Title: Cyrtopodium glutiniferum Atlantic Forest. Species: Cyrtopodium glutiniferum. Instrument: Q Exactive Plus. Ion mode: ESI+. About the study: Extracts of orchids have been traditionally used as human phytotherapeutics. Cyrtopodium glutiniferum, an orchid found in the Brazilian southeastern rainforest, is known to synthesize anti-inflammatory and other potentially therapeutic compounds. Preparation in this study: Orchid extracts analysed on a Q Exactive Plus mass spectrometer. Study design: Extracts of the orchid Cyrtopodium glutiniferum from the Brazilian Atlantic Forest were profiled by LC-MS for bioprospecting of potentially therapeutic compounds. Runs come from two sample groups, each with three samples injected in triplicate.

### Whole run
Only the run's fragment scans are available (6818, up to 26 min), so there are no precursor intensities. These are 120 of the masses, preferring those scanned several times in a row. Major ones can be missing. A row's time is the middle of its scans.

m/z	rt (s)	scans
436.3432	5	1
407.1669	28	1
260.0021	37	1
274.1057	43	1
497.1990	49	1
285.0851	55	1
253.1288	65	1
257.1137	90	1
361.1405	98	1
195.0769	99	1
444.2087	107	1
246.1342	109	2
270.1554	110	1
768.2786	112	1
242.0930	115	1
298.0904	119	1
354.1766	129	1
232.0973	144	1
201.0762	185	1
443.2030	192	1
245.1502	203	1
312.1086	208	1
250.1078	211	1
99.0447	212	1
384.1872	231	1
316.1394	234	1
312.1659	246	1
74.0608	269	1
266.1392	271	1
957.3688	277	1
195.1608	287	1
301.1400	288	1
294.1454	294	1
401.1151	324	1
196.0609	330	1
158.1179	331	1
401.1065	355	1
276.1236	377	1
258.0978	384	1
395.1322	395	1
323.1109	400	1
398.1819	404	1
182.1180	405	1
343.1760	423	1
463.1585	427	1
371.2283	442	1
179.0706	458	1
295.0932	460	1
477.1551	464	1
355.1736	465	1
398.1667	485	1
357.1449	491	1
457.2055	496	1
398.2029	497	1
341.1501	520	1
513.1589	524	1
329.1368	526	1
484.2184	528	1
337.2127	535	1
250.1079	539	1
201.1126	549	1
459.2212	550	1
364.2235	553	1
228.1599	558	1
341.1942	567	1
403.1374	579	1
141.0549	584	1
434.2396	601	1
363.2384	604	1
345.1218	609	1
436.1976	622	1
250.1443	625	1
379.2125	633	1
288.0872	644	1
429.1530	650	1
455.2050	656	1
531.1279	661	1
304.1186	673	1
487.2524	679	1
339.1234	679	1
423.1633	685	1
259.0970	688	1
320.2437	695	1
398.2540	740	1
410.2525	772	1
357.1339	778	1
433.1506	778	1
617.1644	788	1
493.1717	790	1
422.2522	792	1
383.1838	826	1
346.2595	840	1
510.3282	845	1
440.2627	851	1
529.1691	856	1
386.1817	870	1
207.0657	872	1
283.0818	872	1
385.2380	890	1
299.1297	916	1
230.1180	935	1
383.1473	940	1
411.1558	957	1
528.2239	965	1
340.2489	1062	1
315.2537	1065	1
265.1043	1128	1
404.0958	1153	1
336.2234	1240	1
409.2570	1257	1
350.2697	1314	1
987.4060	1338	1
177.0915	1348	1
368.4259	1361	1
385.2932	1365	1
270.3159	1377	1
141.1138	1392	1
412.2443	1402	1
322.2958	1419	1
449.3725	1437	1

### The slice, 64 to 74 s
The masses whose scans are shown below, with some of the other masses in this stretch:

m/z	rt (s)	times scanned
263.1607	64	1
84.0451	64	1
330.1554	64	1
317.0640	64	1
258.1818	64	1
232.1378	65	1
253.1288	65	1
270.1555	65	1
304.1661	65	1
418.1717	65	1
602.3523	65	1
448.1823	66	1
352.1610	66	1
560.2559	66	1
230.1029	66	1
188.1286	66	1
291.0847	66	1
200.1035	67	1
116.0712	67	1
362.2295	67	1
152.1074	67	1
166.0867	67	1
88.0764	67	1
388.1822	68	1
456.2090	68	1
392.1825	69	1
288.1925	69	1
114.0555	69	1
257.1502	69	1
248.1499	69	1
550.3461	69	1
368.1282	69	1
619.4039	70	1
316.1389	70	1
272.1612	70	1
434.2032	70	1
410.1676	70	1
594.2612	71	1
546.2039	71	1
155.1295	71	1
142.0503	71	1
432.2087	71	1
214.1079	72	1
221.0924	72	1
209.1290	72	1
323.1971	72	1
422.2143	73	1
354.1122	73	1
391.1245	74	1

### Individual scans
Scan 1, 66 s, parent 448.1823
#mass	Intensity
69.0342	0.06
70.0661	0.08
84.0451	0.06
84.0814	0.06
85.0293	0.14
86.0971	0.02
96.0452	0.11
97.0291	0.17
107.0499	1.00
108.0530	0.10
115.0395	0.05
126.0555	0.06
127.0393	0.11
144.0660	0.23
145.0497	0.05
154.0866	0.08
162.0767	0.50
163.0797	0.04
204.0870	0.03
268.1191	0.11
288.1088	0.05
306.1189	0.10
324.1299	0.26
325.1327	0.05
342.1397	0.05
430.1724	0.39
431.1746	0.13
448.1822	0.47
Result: Ion formula C19H30NO11+; adduct and structure open.
Peak assignments:
- m/z 69.0342 C4H5O+
- m/z 70.0661 C4H8N+
- m/z 84.0451 C4H6NO+
- m/z 84.0814 C5H10N+
- m/z 85.0293 C4H5O2+
- m/z 96.0452 C5H6NO+
- m/z 97.0291 C5H5O2+
- m/z 107.0499 C7H7O+
- m/z 115.0395 C5H7O3+
- m/z 126.0555 C6H8NO2+
- m/z 127.0393 C6H7O3+
- m/z 144.0660 C6H10NO3+
- m/z 145.0497 C6H9O4+
- m/z 154.0866 C8H12NO2+
- m/z 162.0767 C6H12NO4+
- m/z 268.1191 C13H18NO5+
- m/z 288.1088 C12H18NO7+
- m/z 324.1299 C12H22NO9+
- m/z 430.1724 C19H28NO10+ (loss of H2O)
- m/z 448.1822 precursor

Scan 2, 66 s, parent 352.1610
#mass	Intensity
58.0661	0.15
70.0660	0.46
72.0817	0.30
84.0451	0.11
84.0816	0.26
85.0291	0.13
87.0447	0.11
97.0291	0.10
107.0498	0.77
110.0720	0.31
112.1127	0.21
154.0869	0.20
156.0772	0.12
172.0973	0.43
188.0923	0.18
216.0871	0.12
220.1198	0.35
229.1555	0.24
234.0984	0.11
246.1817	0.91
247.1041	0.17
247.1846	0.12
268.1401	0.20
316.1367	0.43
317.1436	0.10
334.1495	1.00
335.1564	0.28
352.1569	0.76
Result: Neutral losses: C5H8O4 to 220.1198, C6H12O6 to 172.0973. Low-mass fragments fit 172.0973 C8H14NO3+, 156.0772 C6H10N3O2+, 154.0869 C8H12NO2+, 112.1127 C7H14N+, 110.0720 C5H8N3+, 107.0498 C7H7O+, 97.0291 C5H5O2+, 87.0447 C4H7O2+, 85.0291 C4H5O2+, 84.0816 C5H10N+, 84.0451 C4H6NO+. Commonly read as 110.0720 (histidine immonium), 84.0816 (lysine or pipecolate immonium), though other structures fit. No formula scored well. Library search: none.

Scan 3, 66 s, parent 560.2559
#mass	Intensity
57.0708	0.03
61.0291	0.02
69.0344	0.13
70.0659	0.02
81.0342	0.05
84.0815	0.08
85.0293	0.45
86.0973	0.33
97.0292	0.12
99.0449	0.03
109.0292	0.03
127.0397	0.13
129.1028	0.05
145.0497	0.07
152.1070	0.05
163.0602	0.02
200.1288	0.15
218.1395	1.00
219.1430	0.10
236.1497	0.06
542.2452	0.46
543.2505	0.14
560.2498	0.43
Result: Ion C22H42NO15+, likely [M+H]+ of C22H41NO15; structure open. Likely class: Organooxygen compounds.
Peak assignments:
- m/z 69.0344 C4H5O+
- m/z 81.0342 C5H5O+
- m/z 84.0815 C5H10N+
- m/z 85.0293 C4H5O2+
- m/z 86.0973 C5H12N+
- m/z 97.0292 C5H5O2+
- m/z 127.0397 C6H7O3+
- m/z 145.0497 C6H9O4+
- m/z 152.1070 C9H14NO+
- m/z 200.1288 C10H18NO3+
- m/z 218.1395 C10H20NO4+
- m/z 236.1497 C10H22NO5+

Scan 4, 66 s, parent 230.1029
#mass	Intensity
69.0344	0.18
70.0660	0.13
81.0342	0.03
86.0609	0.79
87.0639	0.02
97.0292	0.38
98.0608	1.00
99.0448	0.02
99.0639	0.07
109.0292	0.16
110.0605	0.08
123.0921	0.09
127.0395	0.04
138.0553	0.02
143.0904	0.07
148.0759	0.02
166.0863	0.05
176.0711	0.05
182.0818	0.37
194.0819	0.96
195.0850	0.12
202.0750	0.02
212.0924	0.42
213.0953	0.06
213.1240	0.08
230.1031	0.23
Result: Ion formula C10H16NO5+; adduct and structure open.
Peak assignments:
- m/z 69.0344 C4H5O+
- m/z 70.0660 C4H8N+
- m/z 86.0609 C4H8NO+
- m/z 97.0292 C5H5O2+
- m/z 98.0608 C5H8NO+
- m/z 109.0292 C6H5O2+
- m/z 110.0605 C6H8NO+
- m/z 166.0863 C9H12NO2+ (loss of CH2O2 + H2O)
- m/z 176.0711 C10H10NO2+ (loss of 3 H2O)
- m/z 182.0818 C9H12NO3+ (loss of CH4O2)
- m/z 194.0819 C10H12NO3+ (loss of 2 H2O)
- m/z 212.0924 C10H14NO4+ (loss of H2O)
- m/z 230.1031 precursor

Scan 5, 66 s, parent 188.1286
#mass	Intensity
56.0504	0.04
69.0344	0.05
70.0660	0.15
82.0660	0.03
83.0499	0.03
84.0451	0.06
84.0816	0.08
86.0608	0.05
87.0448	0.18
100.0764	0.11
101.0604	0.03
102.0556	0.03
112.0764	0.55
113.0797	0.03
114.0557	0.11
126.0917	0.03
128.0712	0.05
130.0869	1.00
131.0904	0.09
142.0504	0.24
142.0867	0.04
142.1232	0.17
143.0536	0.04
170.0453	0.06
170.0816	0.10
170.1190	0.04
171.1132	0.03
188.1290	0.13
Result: Ion C9H18NO3+, likely [M+H]+ of C9H17NO3; structure open. Likely class: Carboxylic acids and derivatives.
Peak assignments:
- m/z 56.0504 C3H6N+
- m/z 69.0344 C4H5O+
- m/z 70.0660 C4H8N+
- m/z 84.0451 C4H6NO+
- m/z 84.0816 C5H10N+
- m/z 86.0608 C4H8NO+
- m/z 87.0448 C4H7O2+
- m/z 100.0764 C5H10NO+ (loss of C4H8O2)
- m/z 112.0764 C6H10NO+ (loss of C3H8O2)
- m/z 114.0557 C5H8NO2+ (loss of C4H10O)
- m/z 128.0712 C6H10NO2+ (loss of C3H8O)
- m/z 130.0869 C6H12NO2+ (loss of C3H6O)
- m/z 142.0867 C7H12NO2+ (loss of C2H6O)
- m/z 142.1232 C8H16NO+ (loss of CH2O2)
- m/z 188.1290 precursor

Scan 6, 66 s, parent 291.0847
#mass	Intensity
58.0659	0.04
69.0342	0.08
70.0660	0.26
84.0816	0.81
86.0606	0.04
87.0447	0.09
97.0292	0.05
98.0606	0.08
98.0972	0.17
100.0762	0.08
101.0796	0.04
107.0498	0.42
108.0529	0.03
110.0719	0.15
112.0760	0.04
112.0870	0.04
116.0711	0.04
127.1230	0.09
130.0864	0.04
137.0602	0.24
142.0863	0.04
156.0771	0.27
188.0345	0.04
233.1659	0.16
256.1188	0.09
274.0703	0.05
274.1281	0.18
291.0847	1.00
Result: Low-mass fragments fit 112.0760 C6H10NO+, 110.0719 C5H8N3+, 107.0498 C7H7O+, 100.0762 C5H10NO+, 98.0972 C6H12N+, 98.0606 C5H8NO+, 97.0292 C5H5O2+, 87.0447 C4H7O2+, 84.0816 C5H10N+, 70.0660 C4H8N+, 69.0342 C4H5O+, 58.0659 C3H8N+. Commonly read as 110.0719 (histidine immonium), 84.0816 (lysine or pipecolate immonium), 70.0660 (proline immonium), though other structures fit. No formula scored well. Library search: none.

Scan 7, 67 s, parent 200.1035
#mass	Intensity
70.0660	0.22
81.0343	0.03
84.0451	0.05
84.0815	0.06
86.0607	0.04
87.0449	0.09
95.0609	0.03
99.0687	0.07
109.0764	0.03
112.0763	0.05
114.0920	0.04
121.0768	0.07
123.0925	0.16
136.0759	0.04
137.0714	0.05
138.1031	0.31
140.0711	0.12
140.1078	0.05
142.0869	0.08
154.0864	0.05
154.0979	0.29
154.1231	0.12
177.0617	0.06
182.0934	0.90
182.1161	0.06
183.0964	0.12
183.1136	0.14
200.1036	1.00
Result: Ion formula C8H14N3O3+; adduct and structure open.
Peak assignments:
- m/z 70.0660 C4H8N+
- m/z 84.0451 C4H6NO+
- m/z 84.0815 C5H10N+
- m/z 86.0607 C4H8NO+
- m/z 87.0449 C4H7O2+
- m/z 112.0763 C6H10NO+ (loss of C2H4N2O2)
- m/z 121.0768 C7H9N2+ (loss of CH5NO3)
- m/z 123.0925 C7H11N2+ (loss of CH3NO3)
- m/z 137.0714 C7H9N2O+ (loss of CH5NO2)
- m/z 138.1031 C7H12N3+ (loss of CH2O3)
- m/z 140.0711 C7H10NO2+ (loss of CH4N2O)
- m/z 142.0869 C7H12NO2+ (loss of CH2N2O)
- m/z 154.0979 C7H12N3O+ (loss of CH2O2)
- m/z 182.0934 C8H12N3O2+ (loss of H2O)
- m/z 200.1036 precursor

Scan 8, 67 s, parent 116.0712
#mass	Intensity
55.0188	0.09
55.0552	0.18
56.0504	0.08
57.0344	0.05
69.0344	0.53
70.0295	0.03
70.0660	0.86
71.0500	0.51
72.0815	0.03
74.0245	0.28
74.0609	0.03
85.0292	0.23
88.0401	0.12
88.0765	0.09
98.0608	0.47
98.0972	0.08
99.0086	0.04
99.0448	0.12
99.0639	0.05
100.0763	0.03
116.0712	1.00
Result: Ion formula C5H10NO2+; adduct and structure open. May be an in-source fragment.
Peak assignments:
- m/z 55.0188 C3H3O+ (loss of C2H7NO)
- m/z 55.0552 C4H7+ (loss of CH3NO2)
- m/z 56.0504 C3H6N+ (loss of C2H4O2)
- m/z 57.0344 C3H5O+ (loss of C2H5NO)
- m/z 69.0344 C4H5O+ (loss of CH5NO)
- m/z 70.0660 C4H8N+ (loss of CH2O2)
- m/z 71.0500 C4H7O+ (loss of CH3NO)
- m/z 74.0245 C2H4NO2+ (loss of C3H6)
- m/z 85.0292 C4H5O2+ (loss of CH5N)
- m/z 88.0401 C3H6NO2+ (loss of C2H4)
- m/z 88.0765 C4H10NO+ (loss of CO)
- m/z 98.0608 C5H8NO+ (loss of H2O)
- m/z 99.0448 C5H7O2+ (loss of NH3)
- m/z 116.0712 precursor

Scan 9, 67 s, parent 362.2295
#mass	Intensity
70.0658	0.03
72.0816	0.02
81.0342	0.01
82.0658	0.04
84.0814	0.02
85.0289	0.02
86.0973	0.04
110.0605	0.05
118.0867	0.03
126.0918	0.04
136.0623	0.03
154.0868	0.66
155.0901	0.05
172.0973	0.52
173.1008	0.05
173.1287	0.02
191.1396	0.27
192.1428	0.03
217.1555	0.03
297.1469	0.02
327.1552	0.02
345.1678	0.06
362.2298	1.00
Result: Tentative formulas, best first: C16H32N3O6+ 0.69. Top candidate: [M+H]+ of C16H31N3O6. Assuming C16H32N3O6+: assigned product ions: 217.1555 C10H21N2O3+, 191.1396 C8H19N2O3+, 172.0973 C8H14NO3+, 154.0868 C8H12NO2+, 126.0918 C7H12NO+, 118.0867 C5H12NO2+, 110.0605 C6H8NO+, 86.0973 C5H12N+, 82.0658 C5H8N+. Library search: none.

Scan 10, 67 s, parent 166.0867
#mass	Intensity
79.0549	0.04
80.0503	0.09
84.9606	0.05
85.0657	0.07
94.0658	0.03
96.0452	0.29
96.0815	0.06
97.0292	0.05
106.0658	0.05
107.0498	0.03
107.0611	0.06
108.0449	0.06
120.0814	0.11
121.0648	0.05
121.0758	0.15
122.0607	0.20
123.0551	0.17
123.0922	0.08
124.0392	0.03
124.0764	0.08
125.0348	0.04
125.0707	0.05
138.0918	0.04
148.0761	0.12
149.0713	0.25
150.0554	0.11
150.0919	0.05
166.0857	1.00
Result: Ion formula C9H12NO2+; adduct and structure open.
Peak assignments:
- m/z 79.0549 C6H7+ (loss of C3H5NO2)
- m/z 80.0503 C5H6N+ (loss of C4H6O2)
- m/z 85.0657 C5H9O+ (loss of C4H3NO)
- m/z 94.0658 C6H8N+ (loss of C3H4O2)
- m/z 96.0452 C5H6NO+ (loss of C4H6O)
- m/z 96.0815 C6H10N+ (loss of C3H2O2)
- m/z 97.0292 C5H5O2+ (loss of C4H7N)
- m/z 106.0658 C7H8N+ (loss of C2H4O2)
- m/z 107.0498 C7H7O+ (loss of C2H5NO)
- m/z 108.0449 C6H6NO+ (loss of C3H6O)
- m/z 120.0814 C8H10N+ (loss of CH2O2)
- m/z 121.0648 C8H9O+ (loss of CH3NO)
- m/z 122.0607 C7H8NO+ (loss of C2H4O)
- m/z 124.0392 C6H6NO2+ (loss of C3H6)
- m/z 124.0764 C7H10NO+ (loss of C2H2O)
- m/z 138.0918 C8H12NO+ (loss of CO)
- m/z 148.0761 C9H10NO+ (loss of H2O)
- m/z 150.0554 C8H8NO2+ (loss of CH4)
- m/z 166.0857 precursor

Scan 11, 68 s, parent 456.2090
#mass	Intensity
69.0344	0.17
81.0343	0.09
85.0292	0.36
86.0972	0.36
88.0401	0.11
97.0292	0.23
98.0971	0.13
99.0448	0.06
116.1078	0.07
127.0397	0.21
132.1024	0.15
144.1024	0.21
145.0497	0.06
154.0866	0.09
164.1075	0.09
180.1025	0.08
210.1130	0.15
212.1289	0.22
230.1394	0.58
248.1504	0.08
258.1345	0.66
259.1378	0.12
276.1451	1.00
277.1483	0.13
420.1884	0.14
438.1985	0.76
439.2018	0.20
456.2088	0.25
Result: Ion formula C18H34NO12+; adduct and structure open.
Peak assignments:
- m/z 69.0344 C4H5O+
- m/z 81.0343 C5H5O+
- m/z 85.0292 C4H5O2+
- m/z 86.0972 C5H12N+
- m/z 88.0401 C3H6NO2+
- m/z 97.0292 C5H5O2+
- m/z 98.0971 C6H12N+
- m/z 99.0448 C5H7O2+
- m/z 116.1078 C6H14NO+
- m/z 127.0397 C6H7O3+
- m/z 132.1024 C6H14NO2+
- m/z 144.1024 C7H14NO2+
- m/z 145.0497 C6H9O4+
- m/z 154.0866 C8H12NO2+
- m/z 164.1075 C10H14NO+
- m/z 180.1025 C10H14NO2+
- m/z 210.1130 C11H16NO3+
- m/z 212.1289 C11H18NO3+
- m/z 230.1394 C11H20NO4+
- m/z 248.1504 C11H22NO5+
- m/z 258.1345 C12H20NO5+
- m/z 276.1451 C12H22NO6+
- m/z 420.1884 C18H30NO10+ (loss of 2 H2O)
- m/z 438.1985 C18H32NO11+ (loss of H2O)
- m/z 456.2088 precursor

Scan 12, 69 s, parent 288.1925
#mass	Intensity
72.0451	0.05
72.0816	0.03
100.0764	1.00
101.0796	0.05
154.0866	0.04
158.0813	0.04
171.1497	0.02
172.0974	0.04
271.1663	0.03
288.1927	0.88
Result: Ion formula C13H26N3O4+; adduct and structure open.
Peak assignments:
- m/z 72.0451 C3H6NO+
- m/z 100.0764 C5H10NO+
- m/z 154.0866 C8H12NO2+
- m/z 288.1927 precursor

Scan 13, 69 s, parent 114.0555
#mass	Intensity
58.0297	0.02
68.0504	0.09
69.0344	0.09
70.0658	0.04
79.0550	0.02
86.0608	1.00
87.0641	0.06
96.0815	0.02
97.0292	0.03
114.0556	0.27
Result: Ion formula C5H8NO2+; adduct and structure open.
Possible structures (probability):
- Glutarimide, O=C1CCCC(=O)N1 as [M+H]+ (4%)
- glutaramic acid, NC(=O)CCCC(=O)O as [M+H-H2O]+ (4%)
- 5-aminolevulinic acid, NCC(=O)CCC(=O)O as [M+H-H2O]+ (3%)
- none of these (89%)
Peak assignments:
- m/z 68.0504 C4H6N+ (loss of CH2O2)
- m/z 69.0344 C4H5O+ (loss of CH3NO)
- m/z 86.0608 C4H8NO+ (loss of CO)
- m/z 114.0556 precursor

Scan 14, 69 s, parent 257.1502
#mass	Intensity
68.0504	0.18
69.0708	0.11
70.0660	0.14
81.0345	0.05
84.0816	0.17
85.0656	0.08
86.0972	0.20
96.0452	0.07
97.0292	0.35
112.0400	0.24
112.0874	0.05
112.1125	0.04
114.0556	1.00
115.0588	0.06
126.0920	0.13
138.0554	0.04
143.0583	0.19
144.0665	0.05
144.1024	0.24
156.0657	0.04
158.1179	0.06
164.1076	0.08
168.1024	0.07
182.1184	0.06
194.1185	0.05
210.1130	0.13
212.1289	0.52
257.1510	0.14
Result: Tentative composition C12H21N2O4+.
Peak assignments:
- m/z 68.0504 C4H6N+
- m/z 69.0708 C5H9+
- m/z 70.0660 C4H8N+
- m/z 81.0345 C5H5O+
- m/z 84.0816 C5H10N+
- m/z 85.0656 C5H9O+
- m/z 86.0972 C5H12N+
- m/z 96.0452 C5H6NO+
- m/z 97.0292 C5H5O2+
- m/z 112.0400 C5H6NO2+
- m/z 112.1125 C7H14N+
- m/z 114.0556 C5H8NO2+
- m/z 126.0920 C7H12NO+
- m/z 144.0665 C6H10NO3+
- m/z 144.1024 C7H14NO2+
- m/z 158.1179 C8H16NO2+ (loss of C4H5NO2)
- m/z 164.1076 C10H14NO+ (loss of C2H7NO3)
- m/z 168.1024 C9H14NO2+ (loss of C3H7NO2)
- m/z 182.1184 C10H16NO2+ (loss of C2H5NO2)
- m/z 194.1185 C11H16NO2+ (loss of CH5NO2)
- m/z 210.1130 C11H16NO3+ (loss of CH5NO)
- m/z 212.1289 C11H18NO3+ (loss of CH3NO)
- m/z 257.1510 precursor

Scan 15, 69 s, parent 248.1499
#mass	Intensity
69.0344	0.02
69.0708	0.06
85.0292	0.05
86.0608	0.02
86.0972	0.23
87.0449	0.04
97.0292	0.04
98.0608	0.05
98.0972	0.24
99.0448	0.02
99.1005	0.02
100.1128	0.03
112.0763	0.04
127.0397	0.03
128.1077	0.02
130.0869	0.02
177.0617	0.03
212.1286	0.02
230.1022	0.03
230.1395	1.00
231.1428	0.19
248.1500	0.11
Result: Ion C11H22NO5+, likely [M+H]+ of C11H21NO5; structure open.
Possible structures for C11H21NO5 [M+H]+ (probability):
- OCC1OC(O)(CN2CCCCC2)C(O)C1O (12%)
- 2-(hydroxymethyl)-6-piperidin-1-yloxane-3,4,5-triol, OCC1OC(N2CCCCC2)C(O)C(O)C1O (5%)
- none of these (83%)
Peak assignments:
- m/z 69.0708 C5H9+
- m/z 85.0292 C4H5O2+
- m/z 86.0972 C5H12N+
- m/z 98.0608 C5H8NO+
- m/z 98.0972 C6H12N+
- m/z 112.0763 C6H10NO+
- m/z 230.1395 C11H20NO4+ (loss of H2O)
- m/z 248.1500 precursor

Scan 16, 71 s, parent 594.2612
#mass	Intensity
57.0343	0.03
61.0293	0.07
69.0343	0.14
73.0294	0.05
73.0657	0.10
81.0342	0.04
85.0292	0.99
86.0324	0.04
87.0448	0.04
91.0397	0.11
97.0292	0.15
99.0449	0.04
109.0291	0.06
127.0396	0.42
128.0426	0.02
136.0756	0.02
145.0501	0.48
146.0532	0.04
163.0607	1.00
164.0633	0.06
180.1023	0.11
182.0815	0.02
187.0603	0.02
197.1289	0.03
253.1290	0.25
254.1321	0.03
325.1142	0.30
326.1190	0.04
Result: Ion C22H44NO17+, likely [M+NH4]+ of C22H40O17; structure open.
Peak assignments:
- m/z 61.0293 C2H5O2+
- m/z 69.0343 C4H5O+
- m/z 73.0294 C3H5O2+
- m/z 73.0657 C4H9O+
- m/z 81.0342 C5H5O+
- m/z 85.0292 C4H5O2+
- m/z 91.0397 C3H7O3+
- m/z 97.0292 C5H5O2+
- m/z 99.0449 C5H7O2+
- m/z 109.0291 C6H5O2+
- m/z 127.0396 C6H7O3+
- m/z 145.0501 C6H9O4+
- m/z 163.0607 C6H11O5+
- m/z 180.1023 C10H14NO2+
- m/z 253.1290 C10H21O7+
- m/z 325.1142 C12H21O10+

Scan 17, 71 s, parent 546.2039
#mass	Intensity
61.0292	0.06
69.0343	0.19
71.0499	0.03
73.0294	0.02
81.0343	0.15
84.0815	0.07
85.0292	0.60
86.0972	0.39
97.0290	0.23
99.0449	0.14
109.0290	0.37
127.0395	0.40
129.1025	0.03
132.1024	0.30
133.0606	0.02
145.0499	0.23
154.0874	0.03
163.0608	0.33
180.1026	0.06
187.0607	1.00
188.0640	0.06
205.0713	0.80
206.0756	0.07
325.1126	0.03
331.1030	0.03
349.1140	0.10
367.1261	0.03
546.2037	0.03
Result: Ion formula C20H36NO16+; adduct and structure open.
Peak assignments:
- m/z 61.0292 C2H5O2+
- m/z 69.0343 C4H5O+
- m/z 81.0343 C5H5O+
- m/z 85.0292 C4H5O2+
- m/z 97.0290 C5H5O2+
- m/z 99.0449 C5H7O2+
- m/z 109.0290 C6H5O2+
- m/z 127.0395 C6H7O3+
- m/z 145.0499 C6H9O4+
- m/z 163.0608 C6H11O5+
- m/z 180.1026 C10H14NO2+
- m/z 187.0607 C8H11O5+
- m/z 205.0713 C8H13O6+
- m/z 349.1140 C14H21O10+
- m/z 546.2037 precursor

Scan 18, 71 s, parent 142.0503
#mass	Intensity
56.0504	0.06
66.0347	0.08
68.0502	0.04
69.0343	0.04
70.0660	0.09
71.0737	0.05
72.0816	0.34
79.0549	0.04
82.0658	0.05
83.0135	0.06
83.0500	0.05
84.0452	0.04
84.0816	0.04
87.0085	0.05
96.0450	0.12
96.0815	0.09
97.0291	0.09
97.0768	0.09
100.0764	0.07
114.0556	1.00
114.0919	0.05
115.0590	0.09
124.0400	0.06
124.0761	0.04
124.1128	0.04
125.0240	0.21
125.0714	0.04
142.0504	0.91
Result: Ion formula C6H8NO3+; adduct and structure open.
Peak assignments:
- m/z 56.0504 C3H6N+ (loss of C3H2O3)
- m/z 66.0347 C4H4N+ (loss of C2H4O3)
- m/z 68.0502 C4H6N+ (loss of C2H2O3)
- m/z 70.0660 C4H8N+ (loss of C2O3)
- m/z 83.0135 C4H3O2+ (loss of C2H5NO)
- m/z 83.0500 C5H7O+ (loss of CHNO2)
- m/z 87.0085 C3H3O3+ (loss of C3H5N)
- m/z 96.0450 C5H6NO+ (loss of CH2O2)
- m/z 97.0291 C5H5O2+ (loss of CH3NO)
- m/z 114.0556 C5H8NO2+ (loss of CO)
- m/z 124.0400 C6H6NO2+ (loss of H2O)
- m/z 125.0240 C6H5O3+ (loss of NH3)
- m/z 142.0504 precursor

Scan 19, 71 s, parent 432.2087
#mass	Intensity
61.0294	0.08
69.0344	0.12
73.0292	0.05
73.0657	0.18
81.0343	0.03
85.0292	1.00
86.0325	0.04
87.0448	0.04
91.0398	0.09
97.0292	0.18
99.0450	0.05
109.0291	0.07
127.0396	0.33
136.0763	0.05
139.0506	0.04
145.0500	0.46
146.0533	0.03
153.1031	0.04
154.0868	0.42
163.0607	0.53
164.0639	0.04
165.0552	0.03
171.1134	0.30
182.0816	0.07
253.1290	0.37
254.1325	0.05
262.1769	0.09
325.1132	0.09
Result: Ion formula C16H34NO12+; adduct and structure open.
Peak assignments:
- m/z 61.0294 C2H5O2+
- m/z 69.0344 C4H5O+
- m/z 73.0292 C3H5O2+
- m/z 73.0657 C4H9O+
- m/z 85.0292 C4H5O2+
- m/z 91.0398 C3H7O3+
- m/z 97.0292 C5H5O2+
- m/z 99.0450 C5H7O2+
- m/z 109.0291 C6H5O2+
- m/z 127.0396 C6H7O3+
- m/z 145.0500 C6H9O4+
- m/z 154.0868 C8H12NO2+
- m/z 163.0607 C6H11O5+
- m/z 182.0816 C9H12NO3+
- m/z 253.1290 C10H21O7+

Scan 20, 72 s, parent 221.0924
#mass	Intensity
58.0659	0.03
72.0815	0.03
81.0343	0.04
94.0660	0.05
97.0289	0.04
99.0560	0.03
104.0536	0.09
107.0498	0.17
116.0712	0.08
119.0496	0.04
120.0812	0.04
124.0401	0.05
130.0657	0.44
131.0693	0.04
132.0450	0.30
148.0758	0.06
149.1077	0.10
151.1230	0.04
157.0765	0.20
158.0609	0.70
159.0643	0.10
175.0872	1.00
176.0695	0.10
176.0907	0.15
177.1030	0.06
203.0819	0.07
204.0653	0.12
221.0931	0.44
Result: Ion C11H13N2O3+, likely [M+H]+ of C11H12N2O3; structure open.
Possible structures for C11H12N2O3 [M+H]+ (probability):
- Oxindolylalanine, NC(CC1C(=O)Nc2ccccc21)C(=O)O (58%)
- O=C(O)C1CC2c3ccccc3NOC2N1 (4%)
- 2-(3-amino-2-oxo-3,4-dihydro-1H-quinolin-4-yl)acetic acid, NC1C(=O)Nc2ccccc2C1CC(=O)O (4%)
- O=C(O)C1CC2(O)c3ccccc3NC2N1 (3%)
- none of these (31%)
Peak assignments:
- m/z 94.0660 C6H8N+
- m/z 97.0289 C5H5O2+
- m/z 107.0498 C7H7O+
- m/z 116.0712 C5H10NO2+
- m/z 119.0496 C8H7O+
- m/z 120.0812 C8H10N+
- m/z 124.0401 C6H6NO2+ (loss of C5H7NO)
- m/z 130.0657 C9H8N+ (loss of C2H5NO3)
- m/z 132.0450 C8H6NO+ (loss of C3H7NO2)
- m/z 148.0758 C9H10NO+ (loss of C2H3NO2)
- m/z 149.1077 C9H13N2+ (loss of C2O3)
- m/z 157.0765 C10H9N2+ (loss of CH2O2 + H2O)
- m/z 158.0609 C10H8NO+ (loss of CH5NO2)
- m/z 175.0872 C10H11N2O+ (loss of CH2O2)
- m/z 177.1030 C10H13N2O+ (loss of CO2)
- m/z 203.0819 C11H11N2O2+ (loss of H2O)
- m/z 221.0931 precursor

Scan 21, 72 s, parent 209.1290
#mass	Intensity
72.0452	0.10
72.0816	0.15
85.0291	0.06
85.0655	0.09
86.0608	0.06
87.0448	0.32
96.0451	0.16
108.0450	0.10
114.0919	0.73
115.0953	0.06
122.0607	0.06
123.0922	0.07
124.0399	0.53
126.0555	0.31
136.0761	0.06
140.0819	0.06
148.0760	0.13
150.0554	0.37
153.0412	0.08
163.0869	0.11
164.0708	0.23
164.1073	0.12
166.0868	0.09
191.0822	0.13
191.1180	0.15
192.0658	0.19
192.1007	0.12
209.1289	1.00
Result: Ion formula C11H17N2O2+; adduct and structure open.
Peak assignments:
- m/z 72.0452 C3H6NO+
- m/z 72.0816 C4H10N+
- m/z 85.0291 C4H5O2+
- m/z 85.0655 C5H9O+
- m/z 86.0608 C4H8NO+
- m/z 87.0448 C4H7O2+
- m/z 96.0451 C5H6NO+
- m/z 108.0450 C6H6NO+
- m/z 114.0919 C6H12NO+ (loss of C5H5NO)
- m/z 122.0607 C7H8NO+ (loss of C4H9NO)
- m/z 123.0922 C7H11N2+ (loss of C4H6O2)
- m/z 124.0399 C6H6NO2+ (loss of C5H11N)
- m/z 126.0555 C6H8NO2+ (loss of C5H9N)
- m/z 136.0761 C8H10NO+ (loss of C3H7NO)
- m/z 148.0760 C9H10NO+ (loss of C2H7NO)
- m/z 150.0554 C8H8NO2+ (loss of C3H9N)
- m/z 163.0869 C9H11N2O+ (loss of C2H6O)
- m/z 164.0708 C9H10NO2+ (loss of C2H7N)
- m/z 164.1073 C10H14NO+ (loss of CH3NO)
- m/z 166.0868 C9H12NO2+ (loss of C2H5N)
- m/z 191.1180 C11H15N2O+ (loss of H2O)
- m/z 209.1289 precursor

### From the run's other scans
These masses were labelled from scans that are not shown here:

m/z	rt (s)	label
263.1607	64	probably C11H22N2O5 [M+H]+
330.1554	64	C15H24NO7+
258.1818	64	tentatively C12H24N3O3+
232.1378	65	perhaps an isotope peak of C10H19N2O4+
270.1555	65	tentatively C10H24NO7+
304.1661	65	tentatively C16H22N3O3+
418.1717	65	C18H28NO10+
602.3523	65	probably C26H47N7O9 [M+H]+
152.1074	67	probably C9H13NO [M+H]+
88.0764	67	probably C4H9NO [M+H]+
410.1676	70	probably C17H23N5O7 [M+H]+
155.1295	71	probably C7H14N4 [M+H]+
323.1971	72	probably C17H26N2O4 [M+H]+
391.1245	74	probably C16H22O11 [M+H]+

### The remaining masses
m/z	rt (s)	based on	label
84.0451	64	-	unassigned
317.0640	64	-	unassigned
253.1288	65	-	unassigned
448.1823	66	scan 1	C19H30NO11+
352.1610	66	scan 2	unassigned
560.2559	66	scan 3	probably C22H41NO15 [M+H]+
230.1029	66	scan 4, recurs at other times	C10H16NO5+ (perhaps background, or a peak's tail)
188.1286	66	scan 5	probably C9H17NO3 [M+H]+
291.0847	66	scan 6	unassigned
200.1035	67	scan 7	C8H14N3O3+
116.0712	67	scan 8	C5H10NO2+
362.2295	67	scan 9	unassigned
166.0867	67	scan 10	C9H12NO2+
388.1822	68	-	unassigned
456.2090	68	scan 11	C18H34NO12+
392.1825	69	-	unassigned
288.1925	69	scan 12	C13H26N3O4+
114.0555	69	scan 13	C5H8NO2+
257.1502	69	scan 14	tentatively C12H21N2O4+
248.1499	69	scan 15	probably C11H21NO5 [M+H]+
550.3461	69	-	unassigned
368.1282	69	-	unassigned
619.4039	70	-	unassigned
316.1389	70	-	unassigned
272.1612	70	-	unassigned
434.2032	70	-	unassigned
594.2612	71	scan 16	probably C22H40O17 [M+NH4]+
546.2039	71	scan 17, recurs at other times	C20H36NO16+ (perhaps background, or a peak's tail)
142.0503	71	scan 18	C6H8NO3+
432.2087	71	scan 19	C16H34NO12+
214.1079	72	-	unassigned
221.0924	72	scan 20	probably C11H12N2O3 [M+H]+
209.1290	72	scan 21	C11H17N2O2+
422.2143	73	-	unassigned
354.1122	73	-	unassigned